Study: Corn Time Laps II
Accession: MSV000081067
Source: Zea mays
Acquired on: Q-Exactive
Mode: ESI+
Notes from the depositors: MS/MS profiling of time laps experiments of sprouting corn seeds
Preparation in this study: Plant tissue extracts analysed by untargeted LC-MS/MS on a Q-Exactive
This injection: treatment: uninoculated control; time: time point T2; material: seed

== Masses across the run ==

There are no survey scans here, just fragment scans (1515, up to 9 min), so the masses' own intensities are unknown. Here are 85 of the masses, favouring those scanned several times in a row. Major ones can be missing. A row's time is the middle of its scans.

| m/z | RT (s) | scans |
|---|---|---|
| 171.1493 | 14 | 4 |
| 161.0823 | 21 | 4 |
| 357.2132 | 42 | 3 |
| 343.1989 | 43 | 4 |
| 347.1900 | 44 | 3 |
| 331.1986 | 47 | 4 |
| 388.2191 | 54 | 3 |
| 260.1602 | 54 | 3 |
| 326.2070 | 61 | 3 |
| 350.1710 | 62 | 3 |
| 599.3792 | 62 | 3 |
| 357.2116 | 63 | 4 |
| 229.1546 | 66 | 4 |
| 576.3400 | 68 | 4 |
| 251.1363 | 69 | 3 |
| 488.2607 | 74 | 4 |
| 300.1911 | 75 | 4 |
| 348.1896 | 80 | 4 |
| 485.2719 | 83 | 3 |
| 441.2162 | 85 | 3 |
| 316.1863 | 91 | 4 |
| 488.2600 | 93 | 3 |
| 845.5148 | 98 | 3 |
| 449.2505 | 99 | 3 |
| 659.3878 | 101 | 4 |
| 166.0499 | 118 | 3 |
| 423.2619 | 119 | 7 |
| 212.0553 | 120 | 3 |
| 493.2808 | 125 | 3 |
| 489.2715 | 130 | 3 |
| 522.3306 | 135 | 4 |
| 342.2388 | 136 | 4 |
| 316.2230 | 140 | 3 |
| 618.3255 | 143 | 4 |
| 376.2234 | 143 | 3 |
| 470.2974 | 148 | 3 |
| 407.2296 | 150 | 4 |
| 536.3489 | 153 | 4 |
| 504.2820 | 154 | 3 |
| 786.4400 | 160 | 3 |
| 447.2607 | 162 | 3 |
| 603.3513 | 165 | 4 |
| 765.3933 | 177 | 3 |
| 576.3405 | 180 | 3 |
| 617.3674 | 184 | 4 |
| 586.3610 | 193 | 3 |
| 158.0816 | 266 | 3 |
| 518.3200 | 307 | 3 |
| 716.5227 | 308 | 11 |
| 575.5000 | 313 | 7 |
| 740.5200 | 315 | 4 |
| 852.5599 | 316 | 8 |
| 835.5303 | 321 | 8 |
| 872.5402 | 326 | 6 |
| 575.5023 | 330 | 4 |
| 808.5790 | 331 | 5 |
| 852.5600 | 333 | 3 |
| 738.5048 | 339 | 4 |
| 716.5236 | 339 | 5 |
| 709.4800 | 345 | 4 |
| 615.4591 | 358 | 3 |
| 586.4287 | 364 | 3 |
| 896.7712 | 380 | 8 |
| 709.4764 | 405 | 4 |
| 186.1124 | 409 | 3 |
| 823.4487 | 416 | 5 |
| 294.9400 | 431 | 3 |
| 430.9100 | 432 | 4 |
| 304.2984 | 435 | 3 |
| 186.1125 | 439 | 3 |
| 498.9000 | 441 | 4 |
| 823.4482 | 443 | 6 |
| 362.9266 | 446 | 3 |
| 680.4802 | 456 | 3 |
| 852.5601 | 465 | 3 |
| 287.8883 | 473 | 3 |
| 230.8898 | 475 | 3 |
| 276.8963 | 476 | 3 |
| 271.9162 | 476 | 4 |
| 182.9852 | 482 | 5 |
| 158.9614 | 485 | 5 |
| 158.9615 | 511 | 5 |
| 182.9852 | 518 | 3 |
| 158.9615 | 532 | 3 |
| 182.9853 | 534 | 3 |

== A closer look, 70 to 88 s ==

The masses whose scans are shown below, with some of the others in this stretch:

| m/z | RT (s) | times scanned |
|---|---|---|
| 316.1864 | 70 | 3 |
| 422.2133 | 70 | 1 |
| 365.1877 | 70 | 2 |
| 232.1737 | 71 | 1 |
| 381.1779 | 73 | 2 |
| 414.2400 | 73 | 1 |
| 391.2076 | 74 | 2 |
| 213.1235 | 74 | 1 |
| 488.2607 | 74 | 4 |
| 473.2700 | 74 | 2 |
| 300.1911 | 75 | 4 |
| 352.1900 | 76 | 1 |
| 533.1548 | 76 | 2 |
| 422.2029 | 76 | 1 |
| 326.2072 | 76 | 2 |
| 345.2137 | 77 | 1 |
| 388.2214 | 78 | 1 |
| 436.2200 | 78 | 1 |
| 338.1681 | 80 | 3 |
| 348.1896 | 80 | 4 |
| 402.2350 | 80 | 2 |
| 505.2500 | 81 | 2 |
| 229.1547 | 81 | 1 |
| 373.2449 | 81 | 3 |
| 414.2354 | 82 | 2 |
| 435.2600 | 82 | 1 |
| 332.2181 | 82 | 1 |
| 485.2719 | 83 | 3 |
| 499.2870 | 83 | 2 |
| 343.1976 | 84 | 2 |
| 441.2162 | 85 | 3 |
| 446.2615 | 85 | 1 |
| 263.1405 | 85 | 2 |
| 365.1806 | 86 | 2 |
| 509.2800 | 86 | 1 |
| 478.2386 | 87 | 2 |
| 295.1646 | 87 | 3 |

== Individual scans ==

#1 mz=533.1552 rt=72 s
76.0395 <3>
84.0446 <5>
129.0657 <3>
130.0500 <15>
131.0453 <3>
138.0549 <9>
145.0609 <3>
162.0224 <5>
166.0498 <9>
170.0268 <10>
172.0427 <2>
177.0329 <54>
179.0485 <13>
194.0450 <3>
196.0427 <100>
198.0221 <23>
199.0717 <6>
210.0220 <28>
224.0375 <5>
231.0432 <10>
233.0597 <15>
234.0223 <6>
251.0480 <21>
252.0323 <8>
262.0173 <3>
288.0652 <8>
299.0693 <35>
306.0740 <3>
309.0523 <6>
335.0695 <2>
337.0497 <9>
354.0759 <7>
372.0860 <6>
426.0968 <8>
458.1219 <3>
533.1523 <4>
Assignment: Ion C20H29N4O11S+, likely [M+H]+ of C20H28N4O11S; structure open. Estimated probability 0.81. Likely class: Carboxylic acids and derivatives.
Assigned peaks: 84.0446 = C4H6NO+ | 130.0500 = C5H8NO3+ | 138.0549 = C7H8NO2+ | 162.0224 = C5H8NO3S+ | 166.0498 = C8H8NO3+ | 170.0268 = C7H8NO2S+ | 196.0427 = C9H10NO2S+ | 198.0221 = C8H8NO3S+ | 199.0717 = C8H11N2O4+ | 210.0220 = C9H8NO3S+ | 224.0375 = C10H10NO3S+ | 234.0223 = C11H8NO3S+ | 299.0693 = C12H15N2O5S+ | 354.0759 = C14H16N3O6S+ | 372.0860 = C14H18N3O7S+ | 426.0968 = C17H20N3O8S+ | 533.1523 = C20H29N4O11S+ precursor

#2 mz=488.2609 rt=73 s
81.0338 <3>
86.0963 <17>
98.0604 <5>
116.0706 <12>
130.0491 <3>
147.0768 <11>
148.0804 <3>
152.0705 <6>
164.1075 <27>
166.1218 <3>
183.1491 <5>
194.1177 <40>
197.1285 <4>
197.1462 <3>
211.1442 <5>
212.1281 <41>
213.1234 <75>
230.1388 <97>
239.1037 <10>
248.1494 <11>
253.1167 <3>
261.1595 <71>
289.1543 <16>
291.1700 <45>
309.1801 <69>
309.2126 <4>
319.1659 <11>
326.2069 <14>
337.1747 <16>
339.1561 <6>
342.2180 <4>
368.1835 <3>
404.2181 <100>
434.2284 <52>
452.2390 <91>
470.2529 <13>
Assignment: Ion C22H38N3O9+, likely [M+H]+ of C22H37N3O9; structure open. Estimated probability 0.85.
Assigned peaks: 86.0963 = C5H12N+ | 98.0604 = C5H8NO+ | 116.0706 = C5H10NO2+ | 147.0768 = C5H11N2O3+ | 152.0705 = C8H10NO2+ | 164.1075 = C10H14NO+ | 183.1491 = C10H19N2O+ | 194.1177 = C11H16NO2+ | 211.1442 = C11H19N2O2+ | 212.1281 = C11H18NO3+ | 213.1234 = C10H17N2O3+ | 230.1388 = C11H20NO4+ | 239.1037 = C11H15N2O4+ | 248.1494 = C11H22NO5+ | 261.1595 = C15H21N2O2+ | 291.1700 = C16H23N2O3+ | 309.1801 = C16H25N2O4+ | 326.2069 = C16H28N3O4+ | 337.1747 = C17H25N2O5+ | 339.1561 = C16H23N2O6+ | 342.2180 = C20H28N3O2+ | 404.2181 = C21H30N3O5+ | 434.2284 = C22H32N3O6+ | 452.2390 = C22H34N3O7+
Chance of each structure for C22H37N3O9 [M+H]+: CC(C)CC(NCC(=O)C(O)C(O)C(O)CO)C(=O)N1CCCC1C(=O)N1CCCC1C(=O)O (in silico) (9%) | CCC(C)C(NCC(=O)C(O)C(O)C(O)CO)C(=O)N1CCCC1C(=O)N1CCCC1C(=O)O (in silico) (5%) | not listed (86%)

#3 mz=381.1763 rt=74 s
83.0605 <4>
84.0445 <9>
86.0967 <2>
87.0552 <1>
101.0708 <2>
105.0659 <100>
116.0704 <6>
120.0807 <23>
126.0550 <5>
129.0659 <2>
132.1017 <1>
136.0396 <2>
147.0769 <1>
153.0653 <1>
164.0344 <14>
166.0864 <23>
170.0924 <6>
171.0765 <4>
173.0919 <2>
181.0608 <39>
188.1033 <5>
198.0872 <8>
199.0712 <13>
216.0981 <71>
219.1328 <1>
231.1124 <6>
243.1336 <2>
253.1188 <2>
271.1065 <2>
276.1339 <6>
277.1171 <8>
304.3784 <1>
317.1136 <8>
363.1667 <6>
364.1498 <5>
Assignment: Likely Ser-Gln-Phe, NC(=O)CCC(NC(=O)C(N)CO)C(=O)NC(Cc1ccccc1)C(=O)O or a close isomer (C17H24N4O6, [M+H]+). Estimated probability 0.70. Likely class: Polypeptides.
Assigned peaks: 83.0605 = C4H7N2+ | 84.0445 = C4H6NO+ | 105.0659 = C3H9N2O2+ | 116.0704 = C5H10NO2+ | 120.0807 = C8H10N+ | 126.0550 = C6H8NO2+ | 164.0344 = C8H6NO3+ | 166.0864 = C9H12NO2+ | 170.0924 = C7H12N3O2+ | 171.0765 = C7H11N2O3+ | 181.0608 = C8H9N2O3+ | 188.1033 = C7H14N3O3+ | 198.0872 = C8H12N3O3+ | 199.0712 = C8H11N2O4+ | 216.0981 = C8H14N3O4+ | 231.1124 = C13H15N2O2+ | 276.1339 = C14H18N3O3+ | 277.1171 = C14H17N2O4+ | 317.1136 = C16H17N2O5+ | 363.1667 = C17H23N4O5+ | 364.1498 = C17H22N3O6+

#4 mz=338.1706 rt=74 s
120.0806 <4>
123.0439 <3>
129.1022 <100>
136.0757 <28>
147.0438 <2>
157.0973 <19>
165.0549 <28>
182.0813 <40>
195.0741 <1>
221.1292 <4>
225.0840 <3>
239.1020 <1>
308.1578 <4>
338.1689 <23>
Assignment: Tentatively Val-Gly-Tyr, CC(C)C(N)C(=O)NCC(=O)NC(Cc1ccc(O)cc1)C(=O)O or a related isomer (C16H23N3O5, [M+H]+). Estimated probability 0.52.
Assigned peaks: 120.0806 = C8H10N+ | 129.1022 = C6H13N2O+ | 136.0757 = C8H10NO+ | 157.0973 = C7H13N2O2+ | 165.0549 = C9H9O3+ | 182.0813 = C9H12NO3+ | 221.1292 = C12H17N2O2+ | 338.1689 = C16H24N3O5+ precursor
Chance of each structure for C16H23N3O5 [M+H]+: Val-Gly-Tyr, CC(C)C(N)C(=O)NCC(=O)NC(Cc1ccc(O)cc1)C(=O)O (27%) | Gly-Val-Tyr, CC(C)C(NC(=O)CN)C(=O)NC(Cc1ccc(O)cc1)C(=O)O (13%) | not listed (60%)

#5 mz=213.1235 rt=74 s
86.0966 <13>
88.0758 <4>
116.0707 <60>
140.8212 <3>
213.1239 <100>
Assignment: Ion C10H17N2O3+, likely [M+H]+ of C10H16N2O3; structure open. Estimated probability 0.72. Likely class: Carboxylic acids and derivatives.
Assigned peaks: 86.0966 = C5H12N+ | 88.0758 = C4H10NO+ | 116.0707 = C5H10NO2+ | 213.1239 = C10H17N2O3+ precursor
Chance of each structure for C10H16N2O3 [M+H]+: Pro-Pro, O=C(O)C1CCCN1C(=O)C1CCCN1 (44%) | not listed (56%)

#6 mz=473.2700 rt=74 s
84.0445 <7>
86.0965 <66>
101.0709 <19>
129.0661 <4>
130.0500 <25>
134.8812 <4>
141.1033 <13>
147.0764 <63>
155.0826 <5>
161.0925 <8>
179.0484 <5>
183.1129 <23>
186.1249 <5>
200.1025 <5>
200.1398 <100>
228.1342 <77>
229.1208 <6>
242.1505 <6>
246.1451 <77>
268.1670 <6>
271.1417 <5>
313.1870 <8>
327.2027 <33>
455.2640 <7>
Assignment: Ion C20H37N6O7+, likely [M+H]+ of C20H36N6O7; structure open. Estimated probability 0.98. Likely class: Polypeptides.
Assigned peaks: 84.0445 = C4H6NO+ | 86.0965 = C5H12N+ | 101.0709 = C4H9N2O+ | 129.0661 = C5H9N2O2+ | 130.0500 = C5H8NO3+ | 147.0764 = C5H11N2O3+ | 161.0925 = C6H13N2O3+ | 179.0484 = C13H7O+ | 183.1129 = C9H15N2O2+ | 200.1025 = C8H14N3O3+ | 200.1398 = C9H18N3O2+ | 228.1342 = C10H18N3O3+ | 242.1505 = C11H20N3O3+ | 246.1451 = C10H20N3O4+ | 313.1870 = C14H25N4O4+ | 327.2027 = C15H27N4O4+

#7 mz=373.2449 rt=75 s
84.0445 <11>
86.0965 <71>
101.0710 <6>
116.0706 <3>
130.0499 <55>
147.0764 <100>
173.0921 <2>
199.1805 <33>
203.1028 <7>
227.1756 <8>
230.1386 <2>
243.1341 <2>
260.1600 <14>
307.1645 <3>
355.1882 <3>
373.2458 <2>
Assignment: Ion C17H33N4O5+, likely [M+H]+ of C17H32N4O5; structure open. Estimated probability 1.00. Likely class: Polypeptides.
Assigned peaks: 84.0445 = C4H6NO+ | 86.0965 = C5H12N+ | 101.0710 = C4H9N2O+ | 130.0499 = C5H8NO3+ | 147.0764 = C5H11N2O3+ | 199.1805 = C11H23N2O+ | 203.1028 = C8H15N2O4+ | 227.1756 = C12H23N2O2+ | 260.1600 = C11H22N3O4+ | 373.2458 = C17H33N4O5+ precursor
Chance of each structure for C17H32N4O5 [M+H]+: Leu-Leu-Gln, CC(C)CC(N)C(=O)NC(CC(C)C)C(=O)NC(CCC(N)=O)C(=O)O (12%) | Ile-Ile-Gln, CCC(C)C(N)C(=O)NC(C(=O)NC(CCC(N)=O)C(=O)O)C(C)CC (9%) | Leu-Ile-Gln, CCC(C)C(NC(=O)C(N)CC(C)C)C(=O)NC(CCC(N)=O)C(=O)O (8%) | Ile-Leu-Gln, CCC(C)C(N)C(=O)NC(CC(C)C)C(=O)NC(CCC(N)=O)C(=O)O (7%) | not listed (64%)

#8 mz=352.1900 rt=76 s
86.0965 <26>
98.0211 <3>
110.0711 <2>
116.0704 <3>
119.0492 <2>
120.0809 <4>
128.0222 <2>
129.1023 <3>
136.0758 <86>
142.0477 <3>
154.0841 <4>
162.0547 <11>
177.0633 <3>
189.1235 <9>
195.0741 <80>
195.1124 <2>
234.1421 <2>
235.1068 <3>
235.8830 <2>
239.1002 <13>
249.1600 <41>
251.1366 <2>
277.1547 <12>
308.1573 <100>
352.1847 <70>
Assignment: By mass alone: 136.0758 C8H10NO+, 86.0965 C5H12N+.

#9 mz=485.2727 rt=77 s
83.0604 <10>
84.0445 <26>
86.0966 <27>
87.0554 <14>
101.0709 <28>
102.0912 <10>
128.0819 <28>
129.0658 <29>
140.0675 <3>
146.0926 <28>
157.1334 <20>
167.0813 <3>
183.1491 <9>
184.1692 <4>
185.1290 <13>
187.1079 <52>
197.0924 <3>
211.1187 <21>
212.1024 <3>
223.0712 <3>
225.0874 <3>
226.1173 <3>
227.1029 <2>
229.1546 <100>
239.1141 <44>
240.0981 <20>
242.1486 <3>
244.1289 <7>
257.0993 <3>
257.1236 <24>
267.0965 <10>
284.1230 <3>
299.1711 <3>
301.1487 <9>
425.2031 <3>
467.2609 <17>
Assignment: Ion C21H37N6O7+, likely [M+H]+ of C21H36N6O7; structure open. Estimated probability 0.80.
Assigned peaks: 83.0604 = C4H7N2+ | 84.0445 = C4H6NO+ | 86.0966 = C5H12N+ | 87.0554 = C3H7N2O+ | 101.0709 = C4H9N2O+ | 102.0912 = C5H12NO+ | 128.0819 = C5H10N3O+ | 129.0658 = C5H9N2O2+ | 146.0926 = C5H12N3O2+ | 157.1334 = C8H17N2O+ | 183.1491 = C10H19N2O+ | 185.1290 = C9H17N2O2+ | 187.1079 = C8H15N2O3+ | 211.1187 = C9H15N4O2+ | 229.1546 = C11H21N2O3+ | 239.1141 = C10H15N4O3+ | 240.0981 = C10H14N3O4+ | 244.1289 = C10H18N3O4+ | 257.1236 = C10H17N4O4+ | 467.2609 = C21H35N6O6+

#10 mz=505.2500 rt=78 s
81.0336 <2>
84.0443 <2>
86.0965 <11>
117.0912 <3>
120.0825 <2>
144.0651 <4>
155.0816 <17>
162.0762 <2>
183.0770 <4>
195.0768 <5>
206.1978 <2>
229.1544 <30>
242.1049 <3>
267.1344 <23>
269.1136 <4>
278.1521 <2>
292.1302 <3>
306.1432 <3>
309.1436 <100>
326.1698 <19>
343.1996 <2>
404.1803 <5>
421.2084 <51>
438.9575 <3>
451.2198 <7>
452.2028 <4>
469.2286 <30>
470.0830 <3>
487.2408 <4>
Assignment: Best ion formula, uncertain: C21H37N4O10+. Estimated probability 0.77.
Assigned peaks: 86.0965 = C5H12N+ | 155.0816 = C7H11N2O2+ | 195.0768 = C9H11N2O3+ | 229.1544 = C11H21N2O3+ | 267.1344 = C13H19N2O4+ | 309.1436 = C15H21N2O5+ | 326.1698 = C15H24N3O5+ | 404.1803 = C20H26N3O6+ | 451.2198 = C21H31N4O7+ | 452.2028 = C21H30N3O8+ | 469.2286 = C21H33N4O8+

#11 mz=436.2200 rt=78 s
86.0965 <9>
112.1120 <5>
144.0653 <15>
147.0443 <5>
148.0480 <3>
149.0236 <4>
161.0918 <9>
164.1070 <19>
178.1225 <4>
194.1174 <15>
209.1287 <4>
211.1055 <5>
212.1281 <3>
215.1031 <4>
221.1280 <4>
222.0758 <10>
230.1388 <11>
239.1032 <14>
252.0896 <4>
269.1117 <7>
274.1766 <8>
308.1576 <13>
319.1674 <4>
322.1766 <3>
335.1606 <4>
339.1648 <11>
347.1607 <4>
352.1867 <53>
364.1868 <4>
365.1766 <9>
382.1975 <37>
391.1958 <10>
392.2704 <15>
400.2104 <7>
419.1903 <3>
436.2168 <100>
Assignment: By mass alone: 164.1070 C10H14NO+, 161.0918 C6H13N2O3+, 144.0653 C6H10NO3+, 112.1120 C7H14N+, 86.0965 C5H12N+.

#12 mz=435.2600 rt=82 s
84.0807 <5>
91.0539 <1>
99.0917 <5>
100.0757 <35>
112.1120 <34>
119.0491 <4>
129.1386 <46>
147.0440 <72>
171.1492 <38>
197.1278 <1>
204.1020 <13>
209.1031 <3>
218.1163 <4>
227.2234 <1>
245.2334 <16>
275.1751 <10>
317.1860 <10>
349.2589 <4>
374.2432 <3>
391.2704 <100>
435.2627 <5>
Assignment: Ion C22H35N4O5+, likely [M+H]+ of C22H34N4O5; structure open. Estimated probability 0.91. Likely class: Cinnamic acids and derivatives.
Assigned peaks: 84.0807 = C5H10N+ | 99.0917 = C5H11N2+ | 100.0757 = C5H10NO+ | 112.1120 = C7H14N+ | 119.0491 = C8H7O+ | 129.1386 = C7H17N2+ | 147.0440 = C9H7O2+ | 171.1492 = C9H19N2O+ | 204.1020 = C12H14NO2+ | 245.2334 = C12H29N4O+ | 275.1751 = C16H23N2O2+ | 317.1860 = C18H25N2O3+ | 391.2704 = C21H35N4O3+ | 435.2627 = C22H35N4O5+ precursor
Chance of each structure for C22H34N4O5 [M+H]+: NCCCN(CCCCNCCCNC(=O)CC(=O)O)C(=O)C=Cc1ccc(O)cc1 (in silico) (9%) | O=C(O)CC(=O)NCCCNCCCCNCCCNC(=O)C=Cc1ccc(O)cc1 (in silico) (5%) | not listed (86%)

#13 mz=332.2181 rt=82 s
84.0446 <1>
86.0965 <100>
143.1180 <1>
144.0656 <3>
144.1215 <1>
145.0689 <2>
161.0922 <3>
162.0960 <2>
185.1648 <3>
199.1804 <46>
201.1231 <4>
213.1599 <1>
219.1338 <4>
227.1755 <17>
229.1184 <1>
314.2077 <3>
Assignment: Ion C15H30N3O5+, likely [M+H]+ of C15H29N3O5; structure open. Estimated probability 0.98. Likely class: Polypeptides.
Assigned peaks: 86.0965 = C5H12N+ | 199.1804 = C11H23N2O+ | 201.1231 = C9H17N2O3+ | 219.1338 = C9H19N2O4+ | 227.1755 = C12H23N2O2+

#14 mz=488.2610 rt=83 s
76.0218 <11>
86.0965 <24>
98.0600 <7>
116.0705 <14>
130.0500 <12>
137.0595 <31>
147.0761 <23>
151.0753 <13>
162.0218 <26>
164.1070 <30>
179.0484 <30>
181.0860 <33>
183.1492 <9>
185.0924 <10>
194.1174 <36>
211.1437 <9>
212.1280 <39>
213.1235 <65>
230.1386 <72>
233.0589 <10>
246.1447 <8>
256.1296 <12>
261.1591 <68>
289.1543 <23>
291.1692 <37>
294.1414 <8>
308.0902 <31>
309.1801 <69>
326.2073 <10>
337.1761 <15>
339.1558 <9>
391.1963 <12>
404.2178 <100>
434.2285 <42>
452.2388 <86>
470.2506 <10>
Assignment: Mass differences fit 2 H2O to 452.2388, 3 H2O to 434.2285. By mass alone: 164.1070 C10H14NO+, 147.0761 C5H11N2O3+, 130.0500 C5H8NO3+, 116.0705 C5H10NO2+, 98.0600 C5H8NO+, 86.0965 C5H12N+. Candidate ion formulas, none certain: C22H38N3O9+ 0.18.

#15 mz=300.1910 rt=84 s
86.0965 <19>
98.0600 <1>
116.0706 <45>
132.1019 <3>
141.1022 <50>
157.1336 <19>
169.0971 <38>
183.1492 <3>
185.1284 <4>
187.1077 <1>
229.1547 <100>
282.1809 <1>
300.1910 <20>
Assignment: Tentatively Ala-Pro-Ile, CCC(C)C(NC(=O)C1CCCN1C(=O)C(C)N)C(=O)O or a related isomer (C14H25N3O4, [M+H]+). Estimated probability 0.52.
Assigned peaks: 86.0965 = C5H12N+ | 116.0706 = C5H10NO2+ | 141.1022 = C7H13N2O+ | 157.1336 = C8H17N2O+ | 169.0971 = C8H13N2O2+ | 185.1284 = C9H17N2O2+ | 229.1547 = C11H21N2O3+ | 300.1910 = C14H26N3O4+ precursor
Chance of each structure for C14H25N3O4 [M+H]+: Ala-Pro-Ile, CCC(C)C(NC(=O)C1CCCN1C(=O)C(C)N)C(=O)O (29%) | Ala-Ile-Pro, CCC(C)C(NC(=O)C(C)N)C(=O)N1CCCC1C(=O)O (9%) | Ala-Pro-Leu, CC(C)CC(NC(=O)C1CCCN1C(=O)C(C)N)C(=O)O (6%) | Ala-Leu-Pro, CC(C)CC(NC(=O)C(C)N)C(=O)N1CCCC1C(=O)O (4%) | not listed (52%)

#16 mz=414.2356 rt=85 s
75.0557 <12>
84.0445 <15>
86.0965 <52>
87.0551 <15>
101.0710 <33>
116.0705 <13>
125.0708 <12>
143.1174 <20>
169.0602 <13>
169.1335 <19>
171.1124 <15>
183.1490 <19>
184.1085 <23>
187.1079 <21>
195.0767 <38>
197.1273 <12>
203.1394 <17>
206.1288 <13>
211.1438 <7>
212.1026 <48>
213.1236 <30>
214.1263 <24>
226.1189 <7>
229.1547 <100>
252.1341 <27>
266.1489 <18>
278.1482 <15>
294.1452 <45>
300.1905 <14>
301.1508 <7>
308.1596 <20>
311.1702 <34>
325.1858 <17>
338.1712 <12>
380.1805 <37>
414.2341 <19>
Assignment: Ion C18H32N5O6+, likely [M+H]+ of C18H31N5O6; structure open. This scan alone may not settle the call. Estimated probability 0.71.
Assigned peaks: 75.0557 = C2H7N2O+ | 84.0445 = C4H6NO+ | 86.0965 = C5H12N+ | 87.0551 = C3H7N2O+ | 101.0710 = C4H9N2O+ | 116.0705 = C5H10NO2+ | 125.0708 = C6H9N2O+ | 143.1174 = C7H15N2O+ | 169.0602 = C7H9N2O3+ | 169.1335 = C9H17N2O+ | 171.1124 = C8H15N2O2+ | 183.1490 = C10H19N2O+ | 184.1085 = C8H14N3O2+ | 187.1079 = C8H15N2O3+ | 195.0767 = C9H11N2O3+ | 197.1273 = C8H15N5O+• | 203.1394 = C9H19N2O3+ | 206.1288 = C11H16N3O+ | 211.1438 = C11H19N2O2+ | 212.1026 = C9H14N3O3+ | 213.1236 = C10H17N2O3+ | 226.1189 = C10H16N3O3+ | 229.1547 = C11H21N2O3+ | 252.1341 = C12H18N3O3+ | 266.1489 = C13H20N3O3+ | 294.1452 = C14H20N3O4+ | 300.1905 = C14H26N3O4+ | 301.1508 = C12H21N4O5+ | 308.1596 = C15H22N3O4+ | 311.1702 = C14H23N4O4+ | 325.1858 = C15H25N4O4+ | 338.1712 = C16H24N3O5+ | 414.2341 = C18H32N5O6+ precursor

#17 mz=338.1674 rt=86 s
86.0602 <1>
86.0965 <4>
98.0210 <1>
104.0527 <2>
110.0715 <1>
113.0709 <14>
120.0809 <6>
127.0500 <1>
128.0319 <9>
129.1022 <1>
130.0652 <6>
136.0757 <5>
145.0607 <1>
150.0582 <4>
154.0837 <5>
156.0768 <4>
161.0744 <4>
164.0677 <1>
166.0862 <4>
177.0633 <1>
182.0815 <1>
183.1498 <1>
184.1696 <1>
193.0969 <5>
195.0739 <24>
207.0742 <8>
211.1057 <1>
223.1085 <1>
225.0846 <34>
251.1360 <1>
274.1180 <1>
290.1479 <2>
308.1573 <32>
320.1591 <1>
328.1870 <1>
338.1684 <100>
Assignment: Ion C14H25N3NaO5+, likely [M+Na]+ of C14H25N3O5; structure open. Estimated probability 0.95.
Assigned peaks: 86.0965 = C5H12N+ | 113.0709 = C5H9N2O+ | 120.0809 = C8H10N+ | 128.0319 = C3H7NNaO3+ | 130.0652 = C9H8N+ | 136.0757 = C8H10NO+ | 154.0837 = C6H13NNaO2+ | 156.0768 = C6H10N3O2+ | 166.0862 = C9H12NO2+ | 193.0969 = C10H13N2O2+ | 195.0739 = C7H12N2NaO3+ | 207.0742 = C8H12N2NaO3+ | 225.0846 = C8H14N2NaO4+ | 290.1479 = C13H21N3NaO3+ | 308.1573 = C13H23N3NaO4+ | 338.1684 = C14H25N3NaO5+ precursor

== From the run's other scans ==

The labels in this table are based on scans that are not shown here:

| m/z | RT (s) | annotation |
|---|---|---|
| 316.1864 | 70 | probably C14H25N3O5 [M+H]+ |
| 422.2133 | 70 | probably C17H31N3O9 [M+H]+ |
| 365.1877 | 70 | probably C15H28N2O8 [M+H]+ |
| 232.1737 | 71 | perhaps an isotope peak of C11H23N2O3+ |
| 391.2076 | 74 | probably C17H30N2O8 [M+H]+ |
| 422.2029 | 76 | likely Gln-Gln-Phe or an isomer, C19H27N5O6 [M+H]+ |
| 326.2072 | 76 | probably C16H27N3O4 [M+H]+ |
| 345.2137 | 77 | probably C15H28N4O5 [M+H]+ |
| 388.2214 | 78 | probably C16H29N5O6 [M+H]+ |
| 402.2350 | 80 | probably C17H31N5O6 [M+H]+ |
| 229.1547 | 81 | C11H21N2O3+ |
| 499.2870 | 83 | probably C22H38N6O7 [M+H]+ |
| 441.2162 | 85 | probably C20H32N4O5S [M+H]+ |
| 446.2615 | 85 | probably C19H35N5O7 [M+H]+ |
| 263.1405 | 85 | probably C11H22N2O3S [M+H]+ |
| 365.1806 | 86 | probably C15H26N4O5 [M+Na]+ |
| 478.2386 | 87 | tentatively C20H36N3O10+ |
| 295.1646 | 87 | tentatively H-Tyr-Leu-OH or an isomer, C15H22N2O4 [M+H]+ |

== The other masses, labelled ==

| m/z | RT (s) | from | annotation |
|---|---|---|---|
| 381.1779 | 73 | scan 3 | likely Ser-Gln-Phe or an isomer, C17H24N4O6 [M+H]+ |
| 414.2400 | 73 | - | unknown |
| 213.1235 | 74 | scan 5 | probably C10H16N2O3 [M+H]+ |
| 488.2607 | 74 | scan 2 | probably C22H37N3O9 [M+H]+ |
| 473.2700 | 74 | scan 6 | probably C20H36N6O7 [M+H]+ |
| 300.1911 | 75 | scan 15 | tentatively Ala-Pro-Ile or an isomer, C14H25N3O4 [M+H]+ |
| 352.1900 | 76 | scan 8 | unknown |
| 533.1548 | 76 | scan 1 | probably C20H28N4O11S [M+H]+ |
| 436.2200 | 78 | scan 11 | unknown |
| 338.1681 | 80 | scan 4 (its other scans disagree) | tentatively Val-Gly-Tyr or an isomer, C16H23N3O5 [M+H]+ |
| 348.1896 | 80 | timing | probably [M+Na]+ of the molecule that gives 326.2072 (C16H27N3O4) |
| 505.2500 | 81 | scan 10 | tentatively C21H37N4O10+ |
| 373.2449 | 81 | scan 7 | probably C17H32N4O5 [M+H]+ |
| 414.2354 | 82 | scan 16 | probably C18H31N5O6 [M+H]+ |
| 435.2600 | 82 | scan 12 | probably C22H34N4O5 [M+H]+ |
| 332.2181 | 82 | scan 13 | probably C15H29N3O5 [M+H]+ |
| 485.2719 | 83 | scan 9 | probably C21H36N6O7 [M+H]+ |
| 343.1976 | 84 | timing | probably [M+H]+ of the molecule that gives 365.1806 (C15H26N4O5) |
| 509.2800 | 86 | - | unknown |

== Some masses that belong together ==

- At 76 s, 2 masses probably come from one molecule, C16H27N3O4: 326.2072 [M+H]+ and 348.1896 [M+Na]+.
- At 86 s, 2 masses probably come from one molecule, C15H26N4O5: 365.1806 [M+Na]+ and 343.1976 [M+H]+.